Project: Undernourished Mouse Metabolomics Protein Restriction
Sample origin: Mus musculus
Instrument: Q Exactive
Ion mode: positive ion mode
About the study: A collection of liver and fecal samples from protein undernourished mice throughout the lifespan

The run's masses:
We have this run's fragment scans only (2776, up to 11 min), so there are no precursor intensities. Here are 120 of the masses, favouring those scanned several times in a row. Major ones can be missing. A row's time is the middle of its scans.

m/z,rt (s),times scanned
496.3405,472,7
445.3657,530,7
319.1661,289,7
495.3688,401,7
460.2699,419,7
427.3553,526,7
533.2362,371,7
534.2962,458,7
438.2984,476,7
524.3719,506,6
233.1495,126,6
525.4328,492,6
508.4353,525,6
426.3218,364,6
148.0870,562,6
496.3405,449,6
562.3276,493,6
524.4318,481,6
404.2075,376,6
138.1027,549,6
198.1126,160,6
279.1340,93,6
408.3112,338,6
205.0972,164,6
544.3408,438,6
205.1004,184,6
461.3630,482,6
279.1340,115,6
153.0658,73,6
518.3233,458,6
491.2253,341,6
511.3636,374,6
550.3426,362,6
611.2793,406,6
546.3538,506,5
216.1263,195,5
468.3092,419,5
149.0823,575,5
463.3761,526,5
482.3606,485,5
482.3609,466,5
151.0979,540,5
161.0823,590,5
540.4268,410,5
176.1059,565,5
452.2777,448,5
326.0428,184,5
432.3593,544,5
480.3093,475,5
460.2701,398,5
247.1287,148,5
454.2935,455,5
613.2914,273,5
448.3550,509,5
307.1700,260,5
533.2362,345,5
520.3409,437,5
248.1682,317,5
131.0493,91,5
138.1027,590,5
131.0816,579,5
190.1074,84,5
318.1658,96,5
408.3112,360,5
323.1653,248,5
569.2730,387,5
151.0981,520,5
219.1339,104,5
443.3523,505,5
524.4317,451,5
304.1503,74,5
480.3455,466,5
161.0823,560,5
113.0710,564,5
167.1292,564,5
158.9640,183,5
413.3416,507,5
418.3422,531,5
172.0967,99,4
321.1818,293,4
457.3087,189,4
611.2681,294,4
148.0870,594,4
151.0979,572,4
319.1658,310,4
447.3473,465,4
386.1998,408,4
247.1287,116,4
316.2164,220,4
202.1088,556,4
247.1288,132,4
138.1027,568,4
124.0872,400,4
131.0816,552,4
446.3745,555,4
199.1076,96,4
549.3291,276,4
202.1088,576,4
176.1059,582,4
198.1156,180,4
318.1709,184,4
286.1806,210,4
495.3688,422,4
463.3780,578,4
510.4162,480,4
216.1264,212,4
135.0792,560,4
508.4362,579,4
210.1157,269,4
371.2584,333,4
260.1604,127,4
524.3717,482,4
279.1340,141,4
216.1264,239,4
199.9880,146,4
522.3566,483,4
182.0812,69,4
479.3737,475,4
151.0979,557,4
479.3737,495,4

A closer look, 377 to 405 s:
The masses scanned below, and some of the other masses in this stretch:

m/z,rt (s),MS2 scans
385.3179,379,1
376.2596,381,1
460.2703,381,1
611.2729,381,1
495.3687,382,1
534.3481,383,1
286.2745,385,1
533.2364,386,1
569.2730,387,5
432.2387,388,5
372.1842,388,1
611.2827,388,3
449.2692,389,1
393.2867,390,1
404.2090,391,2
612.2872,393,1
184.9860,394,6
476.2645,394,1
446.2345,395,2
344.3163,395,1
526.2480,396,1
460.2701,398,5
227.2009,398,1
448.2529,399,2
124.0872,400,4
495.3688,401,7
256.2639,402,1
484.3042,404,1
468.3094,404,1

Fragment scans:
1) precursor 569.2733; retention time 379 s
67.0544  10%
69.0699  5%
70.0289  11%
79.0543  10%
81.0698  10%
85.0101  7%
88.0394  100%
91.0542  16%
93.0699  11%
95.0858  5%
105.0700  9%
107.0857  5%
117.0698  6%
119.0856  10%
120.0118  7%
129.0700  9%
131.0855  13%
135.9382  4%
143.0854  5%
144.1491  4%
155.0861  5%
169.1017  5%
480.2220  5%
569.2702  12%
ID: Ion C28H45N2O6S2+, likely [M+H]+ of C28H44N2O6S2; structure open. Confidence 0.77.
Annotated peaks: 569.2702 precursor | 480.2220 C25H38NO4S2+ (loss of C3H7NO2) | 169.1017 C13H13+ | 155.0861 C12H11+ | 143.0854 C11H11+ | 131.0855 C10H11+ | 129.0700 C10H9+ | 120.0118 C3H6NO2S+ | 119.0856 C9H11+ | 117.0698 C9H9+ | 107.0857 C8H11+ | 105.0700 C8H9+ | 95.0858 C7H11+ | 93.0699 C7H9+ | 91.0542 C7H7+ | 88.0394 C3H6NO2+ | 85.0101 C4H5S+ | 81.0698 C6H9+ | 79.0543 C6H7+ | 70.0289 C3H4NO+ | 69.0699 C5H9+ | 67.0544 C5H7+

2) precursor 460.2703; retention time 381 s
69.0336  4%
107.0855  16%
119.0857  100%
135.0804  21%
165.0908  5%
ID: Candidate ion formulas, none certain: C26H38NO6+ 0.80. Assuming C26H38NO6+: peaks explained: 165.0908 C10H13O2+, 135.0804 C9H11O+, 119.0857 C9H11+, 107.0855 C8H11+, 69.0336 C4H5O+. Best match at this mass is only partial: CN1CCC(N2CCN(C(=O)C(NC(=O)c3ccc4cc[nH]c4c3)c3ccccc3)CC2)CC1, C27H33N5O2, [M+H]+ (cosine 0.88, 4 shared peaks).

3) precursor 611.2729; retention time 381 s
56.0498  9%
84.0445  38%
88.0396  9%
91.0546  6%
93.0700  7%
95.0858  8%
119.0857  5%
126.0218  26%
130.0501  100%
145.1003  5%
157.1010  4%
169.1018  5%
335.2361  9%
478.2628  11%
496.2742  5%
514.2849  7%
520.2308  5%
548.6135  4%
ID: Fragments with one fitting formula: 130.0501 C5H8NO3+, 95.0858 C7H11+, 93.0700 C7H9+, 91.0546 C7H7+, 88.0396 C3H6NO2+, 84.0445 C4H6NO+, 56.0498 C3H6N+. Often a marker: 84.0445 (glutamate or glutamine fragment); isomers are possible.

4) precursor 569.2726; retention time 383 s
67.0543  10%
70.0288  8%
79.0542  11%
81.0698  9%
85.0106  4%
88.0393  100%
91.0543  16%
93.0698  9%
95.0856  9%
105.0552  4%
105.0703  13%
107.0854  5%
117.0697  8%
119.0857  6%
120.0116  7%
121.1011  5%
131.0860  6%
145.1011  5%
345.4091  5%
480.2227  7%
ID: Ion C28H45N2O6S2+, likely [M+H]+ of C28H44N2O6S2; structure open. Confidence 0.77.
Annotated peaks: 480.2227 C25H38NO4S2+ (loss of C3H7NO2) | 145.1011 C11H13+ | 131.0860 C10H11+ | 121.1011 C9H13+ | 120.0116 C3H6NO2S+ | 119.0857 C9H11+ | 117.0697 C9H9+ | 107.0854 C8H11+ | 105.0703 C8H9+ | 105.0552 C4H9O3+ | 95.0856 C7H11+ | 93.0698 C7H9+ | 91.0543 C7H7+ | 88.0393 C3H6NO2+ | 85.0106 C4H5S+ | 81.0698 C6H9+ | 79.0542 C6H7+ | 70.0288 C3H4NO+ | 67.0543 C5H7+

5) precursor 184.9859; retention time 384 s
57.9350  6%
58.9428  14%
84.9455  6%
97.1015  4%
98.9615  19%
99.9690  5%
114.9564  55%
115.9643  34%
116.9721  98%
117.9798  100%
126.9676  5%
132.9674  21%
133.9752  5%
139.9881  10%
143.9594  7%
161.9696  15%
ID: Likely inorganic or metal-containing ion. Confidence 0.80.

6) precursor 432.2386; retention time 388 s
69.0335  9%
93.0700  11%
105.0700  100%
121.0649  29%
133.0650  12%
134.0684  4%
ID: Best ion formula, uncertain: C24H34NO6+. Confidence 0.85.
Annotated peaks: 133.0650 C9H9O+ | 121.0649 C8H9O+ | 105.0700 C8H9+ | 93.0700 C7H9+ | 69.0335 C4H5O+

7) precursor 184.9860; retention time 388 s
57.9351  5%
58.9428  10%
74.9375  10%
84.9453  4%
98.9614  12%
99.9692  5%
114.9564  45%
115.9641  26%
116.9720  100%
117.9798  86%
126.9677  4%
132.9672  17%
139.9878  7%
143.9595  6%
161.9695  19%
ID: Likely inorganic or metal-containing ion. Confidence 0.80.

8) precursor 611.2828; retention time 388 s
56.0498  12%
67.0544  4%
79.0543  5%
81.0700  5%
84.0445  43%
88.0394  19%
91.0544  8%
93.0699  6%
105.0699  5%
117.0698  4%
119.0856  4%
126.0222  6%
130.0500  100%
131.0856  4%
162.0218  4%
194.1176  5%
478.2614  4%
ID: Fragments with one fitting formula: 130.0500 C5H8NO3+, 93.0699 C7H9+, 91.0544 C7H7+, 88.0394 C3H6NO2+, 84.0445 C4H6NO+, 81.0700 C6H9+, 56.0498 C3H6N+. Often a marker: 84.0445 (glutamate or glutamine fragment); isomers are possible. Candidate ion formulas, none certain: C29H43N2O12+ 0.12.

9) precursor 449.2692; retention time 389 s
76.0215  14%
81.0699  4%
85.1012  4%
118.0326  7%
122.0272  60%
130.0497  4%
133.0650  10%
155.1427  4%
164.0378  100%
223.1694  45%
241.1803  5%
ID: Ion C21H41N2O6S+, likely [M+NH4]+ of C21H37NO6S; structure open. Confidence 0.87. Likely class: Carboxylic acids and derivatives.
Annotated peaks: 241.1803 C14H25O3+ | 223.1694 C14H23O2+ | 164.0378 C5H10NO3S+ | 155.1427 C10H19O+ | 133.0650 C9H9O+ | 130.0497 C5H8NO3+ | 122.0272 C3H8NO2S+ | 118.0326 C4H8NOS+ | 85.1012 C6H13+ | 81.0699 C6H9+ | 76.0215 C2H6NS+

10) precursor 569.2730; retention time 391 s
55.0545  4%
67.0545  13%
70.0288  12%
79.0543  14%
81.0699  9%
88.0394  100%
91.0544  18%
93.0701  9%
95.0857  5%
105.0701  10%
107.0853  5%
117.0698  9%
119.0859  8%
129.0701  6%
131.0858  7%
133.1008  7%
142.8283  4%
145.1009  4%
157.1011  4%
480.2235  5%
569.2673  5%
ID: Ion C28H45N2O6S2+, likely [M+H]+ of C28H44N2O6S2; structure open. Confidence 0.77.
Annotated peaks: 569.2673 precursor | 480.2235 C25H38NO4S2+ (loss of C3H7NO2) | 157.1011 C12H13+ | 145.1009 C11H13+ | 133.1008 C10H13+ | 131.0858 C10H11+ | 129.0701 C10H9+ | 119.0859 C9H11+ | 117.0698 C9H9+ | 107.0853 C8H11+ | 105.0701 C8H9+ | 95.0857 C7H11+ | 93.0701 C7H9+ | 91.0544 C7H7+ | 88.0394 C3H6NO2+ | 81.0699 C6H9+ | 79.0543 C6H7+ | 70.0288 C3H4NO+ | 67.0545 C5H7+ | 55.0545 C4H7+

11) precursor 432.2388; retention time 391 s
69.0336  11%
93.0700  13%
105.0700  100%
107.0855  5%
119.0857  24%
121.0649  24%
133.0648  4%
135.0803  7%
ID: Best ion formula, uncertain: C24H34NO6+. Confidence 0.85.
Annotated peaks: 135.0803 C9H11O+ | 133.0648 C9H9O+ | 121.0649 C8H9O+ | 119.0857 C9H11+ | 107.0855 C8H11+ | 105.0700 C8H9+ | 93.0700 C7H9+ | 69.0336 C4H5O+

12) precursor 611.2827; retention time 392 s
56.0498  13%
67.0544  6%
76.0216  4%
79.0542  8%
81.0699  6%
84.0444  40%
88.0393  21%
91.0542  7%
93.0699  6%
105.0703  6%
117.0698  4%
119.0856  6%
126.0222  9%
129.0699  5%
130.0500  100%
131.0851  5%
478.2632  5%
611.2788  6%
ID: Fragments with one fitting formula: 130.0500 C5H8NO3+, 129.0699 C10H9+, 119.0856 C9H11+, 105.0703 C8H9+, 93.0699 C7H9+, 91.0542 C7H7+, 88.0393 C3H6NO2+, 84.0444 C4H6NO+, 81.0699 C6H9+, 79.0542 C6H7+, 67.0544 C5H7+, 56.0498 C3H6N+. Often a marker: 84.0444 (glutamate or glutamine fragment); isomers are possible.

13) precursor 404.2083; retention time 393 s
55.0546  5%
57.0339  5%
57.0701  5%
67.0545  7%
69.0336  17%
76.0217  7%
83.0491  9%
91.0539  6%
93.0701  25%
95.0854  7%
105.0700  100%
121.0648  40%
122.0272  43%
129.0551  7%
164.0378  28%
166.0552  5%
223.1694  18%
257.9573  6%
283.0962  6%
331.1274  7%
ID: Ion C22H30NO6+, likely [M+NH4]+ of C22H26O6; structure open. A better scan would help confirm this. Confidence 0.75.
Annotated peaks: 223.1694 C14H23O2+ | 129.0551 C6H9O3+ | 121.0648 C8H9O+ | 105.0700 C8H9+ | 95.0854 C7H11+ | 93.0701 C7H9+ | 91.0539 C7H7+ | 83.0491 C5H7O+ | 69.0336 C4H5O+ | 67.0545 C5H7+ | 57.0701 C4H9+ | 57.0339 C3H5O+ | 55.0546 C4H7+
Candidates for C22H26O6 [M+NH4]+, with the chance of each: Cc1ccc(C2OC3COC(c4ccc(C)cc4)OC3C(C(O)CO)O2)cc1: 21% | Cc1ccc(C2OCC(C(O)C(O)C3COC(c4ccc(C)cc4)O3)O2)cc1: 9% | Cc1ccccc1C1OC2COC(c3ccccc3C)OC2C(C(O)CO)O1: 4% | Cc1ccccc1C1(C)OC2COC(c3ccccc3)OC2C(C(O)CO)O1: 3% | Cc1ccc(C2OCC(C3OC(c4ccc(C)cc4)OC3C(O)CO)O2)cc1: 3% | other: 60%

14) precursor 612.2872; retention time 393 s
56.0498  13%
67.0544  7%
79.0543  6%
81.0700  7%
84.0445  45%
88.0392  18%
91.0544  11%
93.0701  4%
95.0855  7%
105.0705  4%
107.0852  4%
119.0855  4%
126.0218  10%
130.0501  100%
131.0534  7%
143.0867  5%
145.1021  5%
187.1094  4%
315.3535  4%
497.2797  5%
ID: Fragments with one fitting formula: 130.0501 C5H8NO3+, 95.0855 C7H11+, 91.0544 C7H7+, 88.0392 C3H6NO2+, 84.0445 C4H6NO+, 81.0700 C6H9+, 79.0543 C6H7+, 67.0544 C5H7+, 56.0498 C3H6N+. Often a marker: 84.0445 (glutamate or glutamine fragment); isomers are possible.

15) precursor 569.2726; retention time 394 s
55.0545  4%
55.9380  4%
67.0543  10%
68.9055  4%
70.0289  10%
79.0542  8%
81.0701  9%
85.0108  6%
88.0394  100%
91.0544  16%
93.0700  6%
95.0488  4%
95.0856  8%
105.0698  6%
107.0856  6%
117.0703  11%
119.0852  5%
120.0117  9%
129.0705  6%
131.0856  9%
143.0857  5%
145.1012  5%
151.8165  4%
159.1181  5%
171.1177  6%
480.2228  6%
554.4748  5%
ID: Ion C28H45N2O6S2+, likely [M+H]+ of C28H44N2O6S2; structure open. Confidence 0.77.
Annotated peaks: 480.2228 C25H38NO4S2+ (loss of C3H7NO2) | 171.1177 C13H15+ | 145.1012 C11H13+ | 143.0857 C11H11+ | 131.0856 C10H11+ | 129.0705 C10H9+ | 120.0117 C3H6NO2S+ | 119.0852 C9H11+ | 117.0703 C9H9+ | 107.0856 C8H11+ | 105.0698 C8H9+ | 95.0856 C7H11+ | 95.0488 C6H7O+ | 93.0700 C7H9+ | 91.0544 C7H7+ | 88.0394 C3H6NO2+ | 85.0108 C4H5S+ | 81.0701 C6H9+ | 79.0542 C6H7+ | 70.0289 C3H4NO+ | 67.0543 C5H7+ | 55.0545 C4H7+

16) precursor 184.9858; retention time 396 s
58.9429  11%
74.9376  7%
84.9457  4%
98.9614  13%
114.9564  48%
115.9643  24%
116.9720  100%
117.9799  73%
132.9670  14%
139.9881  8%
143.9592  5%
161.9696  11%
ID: Likely inorganic or metal-containing ion. Confidence 0.80.

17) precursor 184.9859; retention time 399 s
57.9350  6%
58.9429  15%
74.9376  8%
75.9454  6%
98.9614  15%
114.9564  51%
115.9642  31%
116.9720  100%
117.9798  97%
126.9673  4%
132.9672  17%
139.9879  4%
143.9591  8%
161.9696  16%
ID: Likely inorganic or metal-containing ion. Confidence 0.80.

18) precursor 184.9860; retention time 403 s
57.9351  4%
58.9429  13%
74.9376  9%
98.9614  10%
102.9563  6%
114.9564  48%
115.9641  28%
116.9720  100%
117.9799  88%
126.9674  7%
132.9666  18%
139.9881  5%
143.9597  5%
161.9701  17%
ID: Likely inorganic or metal-containing ion. Confidence 0.80.

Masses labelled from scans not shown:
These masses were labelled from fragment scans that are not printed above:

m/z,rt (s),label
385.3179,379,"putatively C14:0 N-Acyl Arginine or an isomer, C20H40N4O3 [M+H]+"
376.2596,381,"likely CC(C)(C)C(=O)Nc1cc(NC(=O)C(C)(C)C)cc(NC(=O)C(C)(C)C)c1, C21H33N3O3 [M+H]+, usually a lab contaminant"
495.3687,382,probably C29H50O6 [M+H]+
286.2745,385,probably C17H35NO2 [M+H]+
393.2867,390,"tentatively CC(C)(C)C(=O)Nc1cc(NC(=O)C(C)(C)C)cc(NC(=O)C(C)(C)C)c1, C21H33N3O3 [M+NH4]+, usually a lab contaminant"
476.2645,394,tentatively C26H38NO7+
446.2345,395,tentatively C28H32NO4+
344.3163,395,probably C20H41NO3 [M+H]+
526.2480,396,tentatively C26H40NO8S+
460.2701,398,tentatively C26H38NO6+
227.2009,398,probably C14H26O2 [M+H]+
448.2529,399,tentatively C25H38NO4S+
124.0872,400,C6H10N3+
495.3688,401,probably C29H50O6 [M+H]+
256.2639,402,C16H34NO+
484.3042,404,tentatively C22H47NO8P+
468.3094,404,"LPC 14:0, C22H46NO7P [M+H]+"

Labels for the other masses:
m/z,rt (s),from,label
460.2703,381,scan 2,unassigned
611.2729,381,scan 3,unassigned
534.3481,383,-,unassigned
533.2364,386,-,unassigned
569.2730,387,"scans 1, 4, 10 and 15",probably C28H44N2O6S2 [M+H]+
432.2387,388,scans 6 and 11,tentatively C24H34NO6+
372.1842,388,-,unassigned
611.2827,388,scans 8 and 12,unassigned
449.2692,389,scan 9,probably C21H37NO6S [M+NH4]+
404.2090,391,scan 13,probably C22H26O6 [M+NH4]+
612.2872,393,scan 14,unassigned
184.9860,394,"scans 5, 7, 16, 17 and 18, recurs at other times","probably an inorganic or metal-containing ion (perhaps background, or a peak's tail)"